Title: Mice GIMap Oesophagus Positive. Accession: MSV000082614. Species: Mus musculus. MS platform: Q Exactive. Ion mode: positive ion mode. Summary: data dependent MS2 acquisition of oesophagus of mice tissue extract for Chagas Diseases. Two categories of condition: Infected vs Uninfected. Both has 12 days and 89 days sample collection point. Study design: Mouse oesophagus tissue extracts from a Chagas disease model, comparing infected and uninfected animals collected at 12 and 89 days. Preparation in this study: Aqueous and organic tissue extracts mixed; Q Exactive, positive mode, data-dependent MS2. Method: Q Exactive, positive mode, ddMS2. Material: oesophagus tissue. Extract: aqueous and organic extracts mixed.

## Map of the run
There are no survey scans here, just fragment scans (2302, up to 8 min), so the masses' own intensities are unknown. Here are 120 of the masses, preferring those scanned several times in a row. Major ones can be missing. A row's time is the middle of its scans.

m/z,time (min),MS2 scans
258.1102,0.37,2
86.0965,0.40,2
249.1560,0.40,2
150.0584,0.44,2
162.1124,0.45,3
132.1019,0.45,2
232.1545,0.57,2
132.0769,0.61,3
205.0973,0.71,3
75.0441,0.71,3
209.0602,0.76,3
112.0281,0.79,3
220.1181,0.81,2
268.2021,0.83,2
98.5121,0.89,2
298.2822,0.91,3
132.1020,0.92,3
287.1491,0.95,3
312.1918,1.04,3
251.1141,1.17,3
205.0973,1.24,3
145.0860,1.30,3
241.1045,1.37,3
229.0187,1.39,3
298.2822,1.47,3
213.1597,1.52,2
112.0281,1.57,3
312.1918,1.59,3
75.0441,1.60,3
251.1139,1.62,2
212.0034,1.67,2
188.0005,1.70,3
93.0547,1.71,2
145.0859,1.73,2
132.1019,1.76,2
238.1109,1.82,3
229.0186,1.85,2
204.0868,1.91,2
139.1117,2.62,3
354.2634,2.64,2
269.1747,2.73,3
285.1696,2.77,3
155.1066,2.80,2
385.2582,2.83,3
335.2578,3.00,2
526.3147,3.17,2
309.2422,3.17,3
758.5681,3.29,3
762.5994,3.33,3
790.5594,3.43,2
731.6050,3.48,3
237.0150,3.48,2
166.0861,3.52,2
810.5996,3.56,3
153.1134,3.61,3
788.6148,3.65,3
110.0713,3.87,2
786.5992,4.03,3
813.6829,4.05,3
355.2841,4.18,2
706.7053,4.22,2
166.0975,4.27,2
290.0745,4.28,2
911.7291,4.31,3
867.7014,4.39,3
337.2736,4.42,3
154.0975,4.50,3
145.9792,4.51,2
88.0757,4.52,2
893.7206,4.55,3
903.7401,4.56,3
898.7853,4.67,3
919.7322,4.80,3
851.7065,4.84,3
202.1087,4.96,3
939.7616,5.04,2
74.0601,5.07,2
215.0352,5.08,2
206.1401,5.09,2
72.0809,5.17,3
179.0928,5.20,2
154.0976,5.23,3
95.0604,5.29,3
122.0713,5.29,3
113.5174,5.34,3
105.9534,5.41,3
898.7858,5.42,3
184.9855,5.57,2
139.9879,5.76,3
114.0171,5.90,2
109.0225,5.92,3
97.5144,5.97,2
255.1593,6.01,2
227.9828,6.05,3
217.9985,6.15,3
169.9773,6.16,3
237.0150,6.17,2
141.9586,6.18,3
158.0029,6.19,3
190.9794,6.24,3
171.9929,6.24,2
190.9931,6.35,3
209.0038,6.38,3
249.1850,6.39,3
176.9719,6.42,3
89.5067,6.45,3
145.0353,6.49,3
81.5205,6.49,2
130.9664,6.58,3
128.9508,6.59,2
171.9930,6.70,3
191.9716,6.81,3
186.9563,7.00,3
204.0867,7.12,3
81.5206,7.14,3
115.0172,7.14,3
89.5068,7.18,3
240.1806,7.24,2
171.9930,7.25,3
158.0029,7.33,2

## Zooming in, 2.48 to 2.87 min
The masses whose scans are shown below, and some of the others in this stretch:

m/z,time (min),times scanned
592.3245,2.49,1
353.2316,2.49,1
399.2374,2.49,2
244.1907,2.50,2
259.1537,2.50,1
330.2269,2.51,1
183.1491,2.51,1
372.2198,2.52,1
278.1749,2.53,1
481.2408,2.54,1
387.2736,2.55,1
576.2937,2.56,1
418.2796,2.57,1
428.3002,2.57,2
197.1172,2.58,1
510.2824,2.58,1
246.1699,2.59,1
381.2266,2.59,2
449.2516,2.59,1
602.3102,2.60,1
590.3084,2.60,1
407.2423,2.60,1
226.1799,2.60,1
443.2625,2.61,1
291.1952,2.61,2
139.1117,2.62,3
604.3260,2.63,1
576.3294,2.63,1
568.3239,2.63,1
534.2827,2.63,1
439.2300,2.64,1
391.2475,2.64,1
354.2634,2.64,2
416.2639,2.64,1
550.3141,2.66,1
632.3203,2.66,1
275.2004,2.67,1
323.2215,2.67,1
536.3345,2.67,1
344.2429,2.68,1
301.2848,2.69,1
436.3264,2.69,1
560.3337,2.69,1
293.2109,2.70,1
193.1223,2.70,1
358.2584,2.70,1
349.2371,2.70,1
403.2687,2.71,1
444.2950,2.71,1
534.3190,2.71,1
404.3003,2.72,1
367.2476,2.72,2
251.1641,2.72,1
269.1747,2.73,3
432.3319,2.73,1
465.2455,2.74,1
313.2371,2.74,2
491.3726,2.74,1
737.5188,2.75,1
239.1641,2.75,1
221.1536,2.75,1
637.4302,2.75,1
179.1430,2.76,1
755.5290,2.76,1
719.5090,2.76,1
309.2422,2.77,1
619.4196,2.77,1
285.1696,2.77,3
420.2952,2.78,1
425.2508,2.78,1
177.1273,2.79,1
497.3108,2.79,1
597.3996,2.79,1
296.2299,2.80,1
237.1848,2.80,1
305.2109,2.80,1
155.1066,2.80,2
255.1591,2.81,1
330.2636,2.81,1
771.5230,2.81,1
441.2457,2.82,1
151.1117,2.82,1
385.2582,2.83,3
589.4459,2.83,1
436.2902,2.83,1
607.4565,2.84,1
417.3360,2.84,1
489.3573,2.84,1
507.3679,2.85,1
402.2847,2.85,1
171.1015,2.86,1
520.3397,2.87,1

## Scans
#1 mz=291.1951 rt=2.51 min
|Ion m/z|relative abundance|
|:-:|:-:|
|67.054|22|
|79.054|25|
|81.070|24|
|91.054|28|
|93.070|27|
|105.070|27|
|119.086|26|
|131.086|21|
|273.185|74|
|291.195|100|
The ion is C18H27O3+. Confidence 1.00.
Peak formulas, by exact mass: 291.195 = C18H27O3+ precursor | 273.185 = C18H25O2+ | 131.086 = C10H11+ | 119.086 = C9H11+ | 105.070 = C8H9+ | 93.070 = C7H9+ | 91.054 = C7H7+ | 81.070 = C6H9+ | 79.054 = C6H7+ | 67.054 = C5H7+

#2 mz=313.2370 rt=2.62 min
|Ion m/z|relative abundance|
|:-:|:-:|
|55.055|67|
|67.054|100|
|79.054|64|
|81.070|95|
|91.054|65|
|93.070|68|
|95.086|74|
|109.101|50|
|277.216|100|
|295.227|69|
The ion is C18H33O4+. Confidence 1.00.
Peak formulas, by exact mass: 295.227 = C18H31O3+ | 277.216 = C18H29O2+ | 109.101 = C8H13+ | 95.086 = C7H11+ | 93.070 = C7H9+ | 91.054 = C7H7+ | 81.070 = C6H9+ | 79.054 = C6H7+ | 67.054 = C5H7+ | 55.055 = C4H7+

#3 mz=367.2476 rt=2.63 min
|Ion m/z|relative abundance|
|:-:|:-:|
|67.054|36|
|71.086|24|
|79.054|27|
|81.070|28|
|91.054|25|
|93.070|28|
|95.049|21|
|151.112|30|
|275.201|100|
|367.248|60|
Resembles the [M+H-H2O]+ spectrum of FA 18:2;O3 (m/z 311.2217); the precursor differs by +C3H4O. 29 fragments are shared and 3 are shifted. Ion formula C21H35O5+. Treat the relationship as a lead only.
Peak formulas, by exact mass: 367.248 = C21H35O5+ precursor | 275.201 = C18H27O2+ | 151.112 = C10H15O+ | 95.049 = C6H7O+ | 93.070 = C7H9+ | 91.054 = C7H7+ | 81.070 = C6H9+ | 79.054 = C6H7+ | 67.054 = C5H7+

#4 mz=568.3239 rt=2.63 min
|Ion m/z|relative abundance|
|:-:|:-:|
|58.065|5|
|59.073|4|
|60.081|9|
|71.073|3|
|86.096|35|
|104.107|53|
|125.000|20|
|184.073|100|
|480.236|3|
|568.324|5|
Tentatively the lipid PC 18:1;O2 (C26H50NO10P, [M+H]+). Confidence 0.67.
Peak formulas, by exact mass: 568.324 = C26H51NO10P+ precursor | 184.073 = C5H15NO4P+ | 125.000 = C2H6O4P+ | 104.107 = C5H14NO+ | 86.096 = C5H12N+ | 60.081 = C3H10N+ | 58.065 = C3H8N+

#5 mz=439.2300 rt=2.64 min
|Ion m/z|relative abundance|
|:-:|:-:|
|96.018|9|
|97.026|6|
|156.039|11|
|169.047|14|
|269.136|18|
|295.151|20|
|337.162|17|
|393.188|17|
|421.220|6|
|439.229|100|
C21H36NaO8+; most likely C21H36O8 as [M+Na]+. No structure assigned. Confidence 0.94.
Peak formulas, by exact mass: 439.229 = C21H36NaO8+ precursor | 421.220 = C21H34NaO7+ | 393.188 = C19H30NaO7+ | 337.162 = C16H26NaO6+ | 295.151 = C14H24NaO5+ | 269.136 = C12H22NaO5+ | 169.047 = C6H10NaO4+ | 97.026 = C3H6NaO2+

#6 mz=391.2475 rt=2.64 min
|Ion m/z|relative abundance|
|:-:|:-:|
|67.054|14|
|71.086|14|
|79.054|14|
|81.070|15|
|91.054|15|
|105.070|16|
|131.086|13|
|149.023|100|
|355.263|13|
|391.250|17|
The ion is C23H35O5+. Confidence 0.99.
Peak formulas, by exact mass: 391.250 = C23H35O5+ precursor | 149.023 = C8H5O3+ | 131.086 = C10H11+ | 105.070 = C8H9+ | 91.054 = C7H7+ | 81.070 = C6H9+ | 79.054 = C6H7+ | 71.086 = C5H11+ | 67.054 = C5H7+

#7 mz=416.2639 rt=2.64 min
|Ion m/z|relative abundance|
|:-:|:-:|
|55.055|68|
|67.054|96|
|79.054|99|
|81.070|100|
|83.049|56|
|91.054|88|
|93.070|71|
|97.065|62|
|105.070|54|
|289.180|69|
C21H38NO7+; most likely C21H34O7 as [M+NH4]+. No structure assigned. Confidence 0.98.
Peak formulas, by exact mass: 289.180 = C18H25O3+ | 105.070 = C8H9+ | 97.065 = C6H9O+ | 93.070 = C7H9+ | 91.054 = C7H7+ | 83.049 = C5H7O+ | 81.070 = C6H9+ | 79.054 = C6H7+ | 67.054 = C5H7+ | 55.055 = C4H7+

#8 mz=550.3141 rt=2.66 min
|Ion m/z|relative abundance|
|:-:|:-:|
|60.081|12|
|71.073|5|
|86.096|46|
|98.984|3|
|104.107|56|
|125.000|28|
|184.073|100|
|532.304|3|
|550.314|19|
Elutes with scan 4, and the two masses fit one molecule, C26H50NO10P, as [M+H]+ there and [M+H-H2O]+ here. So this ion is probably C26H49NO9P+.
Peak formulas, by exact mass: 550.314 = C26H49NO9P+ precursor | 184.073 = C5H15NO4P+ | 125.000 = C2H6O4P+ | 104.107 = C5H14NO+ | 86.096 = C5H12N+ | 60.081 = C3H10N+

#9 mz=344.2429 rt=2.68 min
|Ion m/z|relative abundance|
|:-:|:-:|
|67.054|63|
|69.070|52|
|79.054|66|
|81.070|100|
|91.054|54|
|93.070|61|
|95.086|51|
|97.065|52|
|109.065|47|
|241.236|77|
The ion is C18H34NO5+. Confidence 1.00.
Peak formulas, by exact mass: 109.065 = C7H9O+ | 97.065 = C6H9O+ | 95.086 = C7H11+ | 93.070 = C7H9+ | 91.054 = C7H7+ | 81.070 = C6H9+ | 79.054 = C6H7+ | 69.070 = C5H9+ | 67.054 = C5H7+

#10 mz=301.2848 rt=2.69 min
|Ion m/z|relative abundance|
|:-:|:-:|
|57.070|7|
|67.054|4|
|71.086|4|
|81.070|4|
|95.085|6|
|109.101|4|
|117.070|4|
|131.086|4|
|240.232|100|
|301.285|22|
[M+H]+ of C17H36N2O2; probably lauramidopropyl dimethylamine oxide, CCCCCCCCCCCC(=O)NCCC[N+](C)(C)[O-] or a near isomer. Confidence 0.74.
Peak formulas, by exact mass: 301.285 = C17H37N2O2+ precursor | 240.232 = C15H30NO+ | 131.086 = C10H11+ | 95.085 = C7H11+ | 81.070 = C6H9+ | 67.054 = C5H7+ | 57.070 = C4H9+

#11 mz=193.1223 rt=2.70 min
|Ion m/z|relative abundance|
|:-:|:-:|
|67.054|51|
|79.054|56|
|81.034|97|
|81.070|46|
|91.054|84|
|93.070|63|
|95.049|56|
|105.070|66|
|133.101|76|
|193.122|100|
The ion is C12H17O2+. Confidence 1.00.
Peak formulas, by exact mass: 193.122 = C12H17O2+ precursor | 133.101 = C10H13+ | 105.070 = C8H9+ | 95.049 = C6H7O+ | 93.070 = C7H9+ | 91.054 = C7H7+ | 81.070 = C6H9+ | 81.034 = C5H5O+ | 79.054 = C6H7+ | 67.054 = C5H7+

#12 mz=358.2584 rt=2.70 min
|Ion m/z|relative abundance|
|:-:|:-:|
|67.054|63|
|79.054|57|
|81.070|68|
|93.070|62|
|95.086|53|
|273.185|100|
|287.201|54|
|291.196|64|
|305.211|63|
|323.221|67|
C19H36NO5+; most likely C19H32O5 as [M+NH4]+. No structure assigned. Confidence 0.98. Likely class: Fatty Acyls.
Peak formulas, by exact mass: 323.221 = C19H31O4+ | 305.211 = C19H29O3+ | 291.196 = C18H27O3+ | 287.201 = C19H27O2+ | 273.185 = C18H25O2+ | 95.086 = C7H11+ | 93.070 = C7H9+ | 81.070 = C6H9+ | 79.054 = C6H7+ | 67.054 = C5H7+

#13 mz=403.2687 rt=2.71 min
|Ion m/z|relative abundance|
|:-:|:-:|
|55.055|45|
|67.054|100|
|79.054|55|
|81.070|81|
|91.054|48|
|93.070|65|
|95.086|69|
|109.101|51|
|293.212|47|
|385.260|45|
Tentatively the lipid MG 18:2;O3 (C21H38O7, [M+H]+). Confidence 0.68.
Peak formulas, by exact mass: 385.260 = C21H37O6+ | 293.212 = C18H29O3+ | 109.101 = C8H13+ | 95.086 = C7H11+ | 93.070 = C7H9+ | 91.054 = C7H7+ | 81.070 = C6H9+ | 79.054 = C6H7+ | 67.054 = C5H7+ | 55.055 = C4H7+

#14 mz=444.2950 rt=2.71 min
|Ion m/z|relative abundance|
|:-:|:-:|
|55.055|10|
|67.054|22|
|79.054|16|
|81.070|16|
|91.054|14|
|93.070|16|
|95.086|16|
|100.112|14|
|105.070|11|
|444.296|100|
Best ion formula, uncertain: C23H42NO7+. Confidence 0.54.
Peak formulas, by exact mass: 444.296 = C23H42NO7+ precursor | 105.070 = C8H9+ | 100.112 = C6H14N+ | 95.086 = C7H11+ | 93.070 = C7H9+ | 91.054 = C7H7+ | 81.070 = C6H9+ | 79.054 = C6H7+ | 67.054 = C5H7+ | 55.055 = C4H7+

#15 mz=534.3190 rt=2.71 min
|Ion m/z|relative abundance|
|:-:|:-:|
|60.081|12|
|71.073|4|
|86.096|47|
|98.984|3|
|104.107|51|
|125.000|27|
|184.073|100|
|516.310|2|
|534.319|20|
Likely the lipid PC 18:2 (C26H48NO8P, [M+H]+). Confidence 0.72.
Peak formulas, by exact mass: 534.319 = C26H49NO8P+ precursor | 184.073 = C5H15NO4P+ | 125.000 = C2H6O4P+ | 104.107 = C5H14NO+ | 86.096 = C5H12N+ | 60.081 = C3H10N+

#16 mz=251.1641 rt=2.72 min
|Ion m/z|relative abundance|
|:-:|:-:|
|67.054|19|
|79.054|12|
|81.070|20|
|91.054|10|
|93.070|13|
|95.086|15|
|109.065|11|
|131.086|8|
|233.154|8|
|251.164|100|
The ion is C15H23O3+. Confidence 1.00.
Peak formulas, by exact mass: 251.164 = C15H23O3+ precursor | 233.154 = C15H21O2+ | 131.086 = C10H11+ | 109.065 = C7H9O+ | 95.086 = C7H11+ | 93.070 = C7H9+ | 91.054 = C7H7+ | 81.070 = C6H9+ | 79.054 = C6H7+ | 67.054 = C5H7+

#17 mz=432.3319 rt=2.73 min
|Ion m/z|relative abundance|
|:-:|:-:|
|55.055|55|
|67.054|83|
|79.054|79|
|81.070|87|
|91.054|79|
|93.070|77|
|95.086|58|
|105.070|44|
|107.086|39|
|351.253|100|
Best ion formula, uncertain: C23H46NO6+. This ion alone may not settle the call. Confidence 0.77.
Peak formulas, by exact mass: 351.253 = C21H35O4+ | 107.086 = C8H11+ | 105.070 = C8H9+ | 95.086 = C7H11+ | 93.070 = C7H9+ | 91.054 = C7H7+ | 81.070 = C6H9+ | 79.054 = C6H7+ | 67.054 = C5H7+ | 55.055 = C4H7+

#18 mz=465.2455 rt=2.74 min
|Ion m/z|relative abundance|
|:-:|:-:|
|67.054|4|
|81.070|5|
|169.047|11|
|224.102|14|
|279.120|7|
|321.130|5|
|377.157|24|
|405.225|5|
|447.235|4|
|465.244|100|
Best ion formula, uncertain: C23H38NaO8+. Confidence 0.80.
Peak formulas, by exact mass: 465.244 = C23H38NaO8+ precursor | 447.235 = C23H36NaO7+ | 405.225 = C21H34NaO6+ | 377.157 = C18H26NaO7+ | 321.130 = C15H22NaO6+ | 279.120 = C13H20NaO5+ | 169.047 = C6H10NaO4+ | 81.070 = C6H9+ | 67.054 = C5H7+

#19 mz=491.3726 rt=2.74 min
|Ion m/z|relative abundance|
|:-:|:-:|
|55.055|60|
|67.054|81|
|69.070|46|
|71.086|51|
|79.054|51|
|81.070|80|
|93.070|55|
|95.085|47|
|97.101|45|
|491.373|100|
The ion is C30H51O5+. Confidence 0.99.
Peak formulas, by exact mass: 491.373 = C30H51O5+ precursor | 97.101 = C7H13+ | 95.085 = C7H11+ | 93.070 = C7H9+ | 81.070 = C6H9+ | 79.054 = C6H7+ | 71.086 = C5H11+ | 69.070 = C5H9+ | 67.054 = C5H7+ | 55.055 = C4H7+

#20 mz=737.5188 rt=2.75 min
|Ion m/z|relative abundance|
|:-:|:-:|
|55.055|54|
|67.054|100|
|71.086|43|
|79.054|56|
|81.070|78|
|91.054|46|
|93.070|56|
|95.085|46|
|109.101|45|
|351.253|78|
The ion is C42H73O10+. Confidence 0.93.
Peak formulas, by exact mass: 351.253 = C21H35O4+ | 109.101 = C8H13+ | 95.085 = C7H11+ | 93.070 = C7H9+ | 91.054 = C7H7+ | 81.070 = C6H9+ | 79.054 = C6H7+ | 71.086 = C5H11+ | 67.054 = C5H7+ | 55.055 = C4H7+

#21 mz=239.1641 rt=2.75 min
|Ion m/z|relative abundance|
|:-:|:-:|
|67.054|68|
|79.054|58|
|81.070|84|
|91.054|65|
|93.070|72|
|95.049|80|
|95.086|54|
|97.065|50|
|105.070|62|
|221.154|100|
The ion is C14H23O3+. Confidence 0.99.
Peak formulas, by exact mass: 221.154 = C14H21O2+ | 105.070 = C8H9+ | 97.065 = C6H9O+ | 95.086 = C7H11+ | 95.049 = C6H7O+ | 93.070 = C7H9+ | 91.054 = C7H7+ | 81.070 = C6H9+ | 79.054 = C6H7+ | 67.054 = C5H7+

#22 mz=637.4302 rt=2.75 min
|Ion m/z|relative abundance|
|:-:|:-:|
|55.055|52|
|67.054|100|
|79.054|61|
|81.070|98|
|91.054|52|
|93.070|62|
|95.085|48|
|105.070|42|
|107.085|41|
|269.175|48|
Best ion formula, uncertain: C36H61O9+. This ion alone may not settle the call. Confidence 0.87.
Peak formulas, by exact mass: 269.175 = C15H25O4+ | 107.085 = C8H11+ | 105.070 = C8H9+ | 95.085 = C7H11+ | 93.070 = C7H9+ | 91.054 = C7H7+ | 81.070 = C6H9+ | 79.054 = C6H7+ | 67.054 = C5H7+ | 55.055 = C4H7+

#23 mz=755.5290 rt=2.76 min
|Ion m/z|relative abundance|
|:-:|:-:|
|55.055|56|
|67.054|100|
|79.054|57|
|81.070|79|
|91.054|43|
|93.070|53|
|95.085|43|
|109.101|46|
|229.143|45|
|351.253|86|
Best ion formula, uncertain: C42H75O11+. This ion alone may not settle the call. Confidence 0.81.
Peak formulas, by exact mass: 351.253 = C21H35O4+ | 229.143 = C12H21O4+ | 109.101 = C8H13+ | 95.085 = C7H11+ | 93.070 = C7H9+ | 91.054 = C7H7+ | 81.070 = C6H9+ | 79.054 = C6H7+ | 67.054 = C5H7+ | 55.055 = C4H7+

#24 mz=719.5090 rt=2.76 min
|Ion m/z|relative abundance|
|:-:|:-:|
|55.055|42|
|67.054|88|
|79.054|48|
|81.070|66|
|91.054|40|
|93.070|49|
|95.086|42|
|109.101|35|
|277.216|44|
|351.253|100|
The ion is C42H71O9+. This ion alone may not settle the call. Confidence 0.90.
Peak formulas, by exact mass: 351.253 = C21H35O4+ | 277.216 = C18H29O2+ | 109.101 = C8H13+ | 95.086 = C7H11+ | 93.070 = C7H9+ | 91.054 = C7H7+ | 81.070 = C6H9+ | 79.054 = C6H7+ | 67.054 = C5H7+ | 55.055 = C4H7+

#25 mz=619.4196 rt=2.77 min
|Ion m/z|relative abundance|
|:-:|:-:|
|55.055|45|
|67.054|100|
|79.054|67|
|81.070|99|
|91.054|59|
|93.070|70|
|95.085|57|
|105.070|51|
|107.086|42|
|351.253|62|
The ion is C36H59O8+. Confidence 0.92.
Peak formulas, by exact mass: 351.253 = C21H35O4+ | 107.086 = C8H11+ | 105.070 = C8H9+ | 95.085 = C7H11+ | 93.070 = C7H9+ | 91.054 = C7H7+ | 81.070 = C6H9+ | 79.054 = C6H7+ | 67.054 = C5H7+ | 55.055 = C4H7+

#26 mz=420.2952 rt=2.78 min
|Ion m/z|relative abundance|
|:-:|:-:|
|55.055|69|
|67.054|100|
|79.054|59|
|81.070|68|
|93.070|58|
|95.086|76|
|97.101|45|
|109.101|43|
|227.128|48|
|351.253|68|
Appears at about the same time as scan 13, and together they fit one molecule, C21H38O7, as [M+H]+ there and [M+NH4]+ here. So this ion is probably C21H42NO7+.
Peak formulas, by exact mass: 227.128 = C12H19O4+ | 109.101 = C8H13+ | 97.101 = C7H13+ | 95.086 = C7H11+ | 93.070 = C7H9+ | 81.070 = C6H9+ | 79.054 = C6H7+ | 67.054 = C5H7+ | 55.055 = C4H7+

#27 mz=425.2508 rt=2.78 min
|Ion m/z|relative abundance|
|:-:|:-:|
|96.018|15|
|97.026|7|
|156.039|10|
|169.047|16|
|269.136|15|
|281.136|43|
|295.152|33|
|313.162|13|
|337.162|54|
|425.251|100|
Elutes with scan 13, and together they fit one molecule, C21H38O7, as [M+H]+ there and [M+Na]+ here. So this ion is probably C21H38NaO7+.
Peak formulas, by exact mass: 425.251 = C21H38NaO7+ precursor | 337.162 = C16H26NaO6+ | 313.162 = C14H26NaO6+ | 295.152 = C14H24NaO5+ | 281.136 = C13H22NaO5+ | 269.136 = C12H22NaO5+ | 169.047 = C6H10NaO4+ | 97.026 = C3H6NaO2+

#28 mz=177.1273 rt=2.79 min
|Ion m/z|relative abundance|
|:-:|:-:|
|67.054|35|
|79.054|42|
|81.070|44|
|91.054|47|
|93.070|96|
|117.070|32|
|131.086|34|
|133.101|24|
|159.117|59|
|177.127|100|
The ion is C12H17O+. Confidence 1.00.
Peak formulas, by exact mass: 177.127 = C12H17O+ precursor | 159.117 = C12H15+ | 133.101 = C10H13+ | 131.086 = C10H11+ | 117.070 = C9H9+ | 93.070 = C7H9+ | 91.054 = C7H7+ | 81.070 = C6H9+ | 79.054 = C6H7+ | 67.054 = C5H7+

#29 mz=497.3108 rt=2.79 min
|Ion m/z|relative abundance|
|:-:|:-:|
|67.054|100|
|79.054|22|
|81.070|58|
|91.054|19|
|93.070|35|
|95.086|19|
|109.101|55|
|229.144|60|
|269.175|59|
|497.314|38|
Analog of 10-Gingerol (CCCCCCCCCC(O)CC(=O)CCc1ccc(O)c(OC)c1); mass difference +146.0579, +C6H10O4. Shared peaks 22, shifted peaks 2. Ion C27H45O8+, neutral C27H44O8. The link is tentative.
Peak formulas, by exact mass: 497.314 = C27H45O8+ precursor | 269.175 = C15H25O4+ | 229.144 = C12H21O4+ | 109.101 = C8H13+ | 95.086 = C7H11+ | 93.070 = C7H9+ | 91.054 = C7H7+ | 81.070 = C6H9+ | 79.054 = C6H7+ | 67.054 = C5H7+

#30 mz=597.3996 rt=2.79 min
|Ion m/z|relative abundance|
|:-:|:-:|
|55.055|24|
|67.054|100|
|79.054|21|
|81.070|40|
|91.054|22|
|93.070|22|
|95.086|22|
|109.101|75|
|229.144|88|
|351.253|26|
The ion is C33H57O9+. Confidence 0.92.
Peak formulas, by exact mass: 351.253 = C21H35O4+ | 229.144 = C12H21O4+ | 109.101 = C8H13+ | 95.086 = C7H11+ | 93.070 = C7H9+ | 91.054 = C7H7+ | 81.070 = C6H9+ | 79.054 = C6H7+ | 67.054 = C5H7+ | 55.055 = C4H7+

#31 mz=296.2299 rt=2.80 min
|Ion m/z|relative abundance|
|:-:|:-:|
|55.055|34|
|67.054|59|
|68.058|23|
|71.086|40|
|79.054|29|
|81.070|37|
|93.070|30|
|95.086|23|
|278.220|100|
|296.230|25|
The ion is C18H31O3+. Confidence 0.98. Likely class: Fatty Acyls. What was isolated is the M+1 isotope of that ion.

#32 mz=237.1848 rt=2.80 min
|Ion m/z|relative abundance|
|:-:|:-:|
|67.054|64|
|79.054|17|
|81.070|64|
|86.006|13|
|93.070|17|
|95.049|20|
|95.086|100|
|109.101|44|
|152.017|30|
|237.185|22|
The ion is C15H25O2+. Confidence 1.00.
Peak formulas, by exact mass: 237.185 = C15H25O2+ precursor | 109.101 = C8H13+ | 95.086 = C7H11+ | 95.049 = C6H7O+ | 93.070 = C7H9+ | 81.070 = C6H9+ | 79.054 = C6H7+ | 67.054 = C5H7+

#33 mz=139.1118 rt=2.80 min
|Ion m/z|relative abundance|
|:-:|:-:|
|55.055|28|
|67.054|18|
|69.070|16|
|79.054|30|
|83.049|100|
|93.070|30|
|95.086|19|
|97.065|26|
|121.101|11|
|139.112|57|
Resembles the [M+H]+ spectrum of Perillaldehyde (C=C(C)C1CC=C(C=O)CC1, m/z 151.1117); the precursor differs by -C. 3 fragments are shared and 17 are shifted. Ion C9H15O+, neutral C9H14O. The formula is firmer than the structure.
Peak formulas, by exact mass: 139.112 = C9H15O+ precursor | 121.101 = C9H13+ | 97.065 = C6H9O+ | 95.086 = C7H11+ | 93.070 = C7H9+ | 83.049 = C5H7O+ | 79.054 = C6H7+ | 69.070 = C5H9+ | 67.054 = C5H7+ | 55.055 = C4H7+

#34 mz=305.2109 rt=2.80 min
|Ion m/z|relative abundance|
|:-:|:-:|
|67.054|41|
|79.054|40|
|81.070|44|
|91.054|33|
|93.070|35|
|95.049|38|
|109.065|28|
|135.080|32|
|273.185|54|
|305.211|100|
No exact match. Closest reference: FA 18:3;O2 ([M+H-H2O]+ 293.2111), shifted by +12.0000 (+C). 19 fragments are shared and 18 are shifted. That gives C19H29O3+. The link is tentative.
Peak formulas, by exact mass: 305.211 = C19H29O3+ precursor | 135.080 = C9H11O+ | 109.065 = C7H9O+ | 95.049 = C6H7O+ | 93.070 = C7H9+ | 91.054 = C7H7+ | 81.070 = C6H9+ | 79.054 = C6H7+ | 67.054 = C5H7+

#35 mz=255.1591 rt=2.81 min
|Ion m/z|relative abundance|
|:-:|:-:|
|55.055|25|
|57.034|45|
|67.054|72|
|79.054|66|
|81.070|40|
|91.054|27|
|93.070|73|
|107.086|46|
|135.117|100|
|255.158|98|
C14H23O4+; most likely C14H22O4 as [M+H]+. No structure assigned. Confidence 0.72.
Peak formulas, by exact mass: 255.158 = C14H23O4+ precursor | 135.117 = C10H15+ | 107.086 = C8H11+ | 93.070 = C7H9+ | 91.054 = C7H7+ | 81.070 = C6H9+ | 79.054 = C6H7+ | 67.054 = C5H7+ | 57.034 = C3H5O+ | 55.055 = C4H7+

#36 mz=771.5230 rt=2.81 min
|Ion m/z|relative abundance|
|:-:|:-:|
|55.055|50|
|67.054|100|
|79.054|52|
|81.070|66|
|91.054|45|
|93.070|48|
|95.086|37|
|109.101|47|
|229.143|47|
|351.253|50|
Fragments with one fitting formula: 109.101 C8H13+, 95.086 C7H11+, 93.070 C7H9+, 91.054 C7H7+, 81.070 C6H9+, 79.054 C6H7+, 67.054 C5H7+, 55.055 C4H7+. Often a marker: 91.054 (benzyl or tropylium); isomers are possible. No confident formula. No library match.

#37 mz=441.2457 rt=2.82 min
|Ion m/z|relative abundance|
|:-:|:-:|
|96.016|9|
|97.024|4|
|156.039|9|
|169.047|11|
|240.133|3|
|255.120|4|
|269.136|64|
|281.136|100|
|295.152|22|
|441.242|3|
C21H38NaO8+; most likely C21H38O8 as [M+Na]+. No structure assigned. Confidence 0.96.
Peak formulas, by exact mass: 441.242 = C21H38NaO8+ precursor | 295.152 = C14H24NaO5+ | 281.136 = C13H22NaO5+ | 269.136 = C12H22NaO5+ | 169.047 = C6H10NaO4+

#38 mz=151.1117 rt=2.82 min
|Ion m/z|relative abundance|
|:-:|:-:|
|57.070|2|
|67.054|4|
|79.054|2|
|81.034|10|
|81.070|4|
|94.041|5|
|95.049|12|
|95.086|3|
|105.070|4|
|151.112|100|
The ion is C10H15O+. Confidence 1.00.
Peak formulas, by exact mass: 151.112 = C10H15O+ precursor | 105.070 = C8H9+ | 95.086 = C7H11+ | 95.049 = C6H7O+ | 94.041 = C6H6O+• | 81.070 = C6H9+ | 81.034 = C5H5O+ | 79.054 = C6H7+ | 67.054 = C5H7+ | 57.070 = C4H9+

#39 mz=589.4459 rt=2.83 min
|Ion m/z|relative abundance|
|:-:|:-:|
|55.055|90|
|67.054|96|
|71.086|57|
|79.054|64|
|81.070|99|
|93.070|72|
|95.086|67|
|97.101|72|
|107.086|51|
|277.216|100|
The ion is C36H61O6+. Confidence 0.99.
Peak formulas, by exact mass: 277.216 = C18H29O2+ | 107.086 = C8H11+ | 97.101 = C7H13+ | 95.086 = C7H11+ | 93.070 = C7H9+ | 81.070 = C6H9+ | 79.054 = C6H7+ | 71.086 = C5H11+ | 67.054 = C5H7+ | 55.055 = C4H7+

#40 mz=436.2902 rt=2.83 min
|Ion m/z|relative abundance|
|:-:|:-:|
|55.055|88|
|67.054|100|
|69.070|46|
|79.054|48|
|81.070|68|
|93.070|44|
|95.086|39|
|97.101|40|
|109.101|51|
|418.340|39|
Elutes with scan 37, and the two masses fit one molecule, C21H38O8, as [M+Na]+ there and [M+NH4]+ here. So this ion is probably C21H42NO8+.
Peak formulas, by exact mass: 109.101 = C8H13+ | 97.101 = C7H13+ | 95.086 = C7H11+ | 93.070 = C7H9+ | 81.070 = C6H9+ | 79.054 = C6H7+ | 69.070 = C5H9+ | 67.054 = C5H7+ | 55.055 = C4H7+

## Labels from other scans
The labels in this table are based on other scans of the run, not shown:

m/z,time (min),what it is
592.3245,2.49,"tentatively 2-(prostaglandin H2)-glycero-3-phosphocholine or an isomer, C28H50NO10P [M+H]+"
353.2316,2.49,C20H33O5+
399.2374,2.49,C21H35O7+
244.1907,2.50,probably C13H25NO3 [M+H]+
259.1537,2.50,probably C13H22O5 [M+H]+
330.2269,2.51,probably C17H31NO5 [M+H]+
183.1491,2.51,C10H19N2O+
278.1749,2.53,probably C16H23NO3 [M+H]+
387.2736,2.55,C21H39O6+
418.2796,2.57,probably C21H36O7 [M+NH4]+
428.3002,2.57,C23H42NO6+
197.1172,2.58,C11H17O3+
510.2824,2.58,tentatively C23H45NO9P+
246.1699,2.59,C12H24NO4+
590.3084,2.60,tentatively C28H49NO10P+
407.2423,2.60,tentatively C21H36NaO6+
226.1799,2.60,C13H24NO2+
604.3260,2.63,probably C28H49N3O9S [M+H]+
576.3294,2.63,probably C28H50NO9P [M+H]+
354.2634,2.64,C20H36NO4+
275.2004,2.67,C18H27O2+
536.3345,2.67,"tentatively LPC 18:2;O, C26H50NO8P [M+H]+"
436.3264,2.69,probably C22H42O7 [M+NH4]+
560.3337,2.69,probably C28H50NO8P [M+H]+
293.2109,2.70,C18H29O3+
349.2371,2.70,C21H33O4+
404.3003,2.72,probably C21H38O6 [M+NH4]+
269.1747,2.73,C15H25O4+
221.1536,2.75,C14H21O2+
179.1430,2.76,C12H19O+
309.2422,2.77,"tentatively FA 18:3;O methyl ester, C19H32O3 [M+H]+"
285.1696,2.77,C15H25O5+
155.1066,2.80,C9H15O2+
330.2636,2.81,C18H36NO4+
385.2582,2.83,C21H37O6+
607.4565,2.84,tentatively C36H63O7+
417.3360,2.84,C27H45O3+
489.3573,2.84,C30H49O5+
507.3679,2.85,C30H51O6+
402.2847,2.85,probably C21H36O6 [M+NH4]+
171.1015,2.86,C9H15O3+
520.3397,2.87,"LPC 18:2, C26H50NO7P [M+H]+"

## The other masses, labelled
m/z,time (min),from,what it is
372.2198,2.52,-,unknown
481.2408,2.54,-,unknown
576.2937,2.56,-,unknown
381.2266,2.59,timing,probably [M+H-H2O]+ of the molecule that gives 416.2639 (C21H34O7)
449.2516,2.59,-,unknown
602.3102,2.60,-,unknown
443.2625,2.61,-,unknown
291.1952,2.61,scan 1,C18H27O3+
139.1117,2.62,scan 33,probably C9H14O [M+H]+
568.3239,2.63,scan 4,"tentatively PC 18:1;O2, C26H50NO10P [M+H]+"
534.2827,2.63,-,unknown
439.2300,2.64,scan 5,probably C21H36O8 [M+Na]+
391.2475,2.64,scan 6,C23H35O5+
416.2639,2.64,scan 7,probably C21H34O7 [M+NH4]+
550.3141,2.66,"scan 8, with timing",probably [M+H-H2O]+ of the molecule that gives 568.3239 (tentatively PC 18:1;O2)
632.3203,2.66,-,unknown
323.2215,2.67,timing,probably [M+H-H2O]+ of the molecule that gives 358.2584 (C19H32O5)
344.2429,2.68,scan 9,C18H34NO5+
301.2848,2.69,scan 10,"likely lauramidopropyl dimethylamine oxide or an isomer, C17H36N2O2 [M+H]+, usually a lab contaminant"
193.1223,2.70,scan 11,C12H17O2+
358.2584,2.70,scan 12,probably C19H32O5 [M+NH4]+
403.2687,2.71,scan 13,"tentatively MG 18:2;O3, C21H38O7 [M+H]+"
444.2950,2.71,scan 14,tentatively C23H42NO7+
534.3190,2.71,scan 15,"likely PC 18:2, C26H48NO8P [M+H]+"
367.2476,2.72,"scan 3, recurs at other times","C21H35O5+ (perhaps background, or a peak's tail)"
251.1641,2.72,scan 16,C15H23O3+
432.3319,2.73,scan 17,tentatively C23H46NO6+
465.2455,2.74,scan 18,tentatively C23H38NaO8+
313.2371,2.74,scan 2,C18H33O4+
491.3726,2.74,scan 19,C30H51O5+
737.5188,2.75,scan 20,C42H73O10+
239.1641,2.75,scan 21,C14H23O3+
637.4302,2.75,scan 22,tentatively C36H61O9+
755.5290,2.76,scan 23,tentatively C42H75O11+
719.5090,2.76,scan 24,probably C42H71O9+
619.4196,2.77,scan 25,C36H59O8+
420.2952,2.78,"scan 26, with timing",probably [M+NH4]+ of the molecule that gives 403.2687 (tentatively MG 18:2;O3)
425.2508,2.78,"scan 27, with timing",probably [M+Na]+ of the molecule that gives 403.2687 (tentatively MG 18:2;O3)
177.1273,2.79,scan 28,C12H17O+
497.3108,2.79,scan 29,C27H45O8+
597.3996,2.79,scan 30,C33H57O9+
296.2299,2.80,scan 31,perhaps an isotope peak of C18H31O3+
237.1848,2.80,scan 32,C15H25O2+
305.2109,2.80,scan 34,C19H29O3+
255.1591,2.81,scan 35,probably C14H22O4 [M+H]+
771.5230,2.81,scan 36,unknown
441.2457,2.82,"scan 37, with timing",probably [M+Na]+ of the molecule that gives 436.2902 (C21H38O8)
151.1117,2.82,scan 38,C10H15O+
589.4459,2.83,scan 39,C36H61O6+
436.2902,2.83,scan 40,probably C21H38O8 [M+NH4]+

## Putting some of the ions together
- At 2.63 min, 2 masses probably come from one molecule, tentatively PC 18:1;O2 (C26H50NO10P): 568.3239 [M+H]+ and 550.3141 [M+H-H2O]+.
- At 2.64 min, 2 masses probably come from one molecule, C21H34O7: 416.2639 [M+NH4]+ and 381.2266 [M+H-H2O]+.
- At 2.70 min, 2 masses probably come from one molecule, C19H32O5: 358.2584 [M+NH4]+ and 323.2215 [M+H-H2O]+.
- At 2.71 min, 3 masses probably come from one molecule, tentatively MG 18:2;O3 (C21H38O7): 403.2687 [M+H]+, 425.2508 [M+Na]+ and 420.2952 [M+NH4]+.
- At 2.83 min, 2 masses probably come from one molecule, C21H38O8: 436.2902 [M+NH4]+ and 441.2457 [M+Na]+.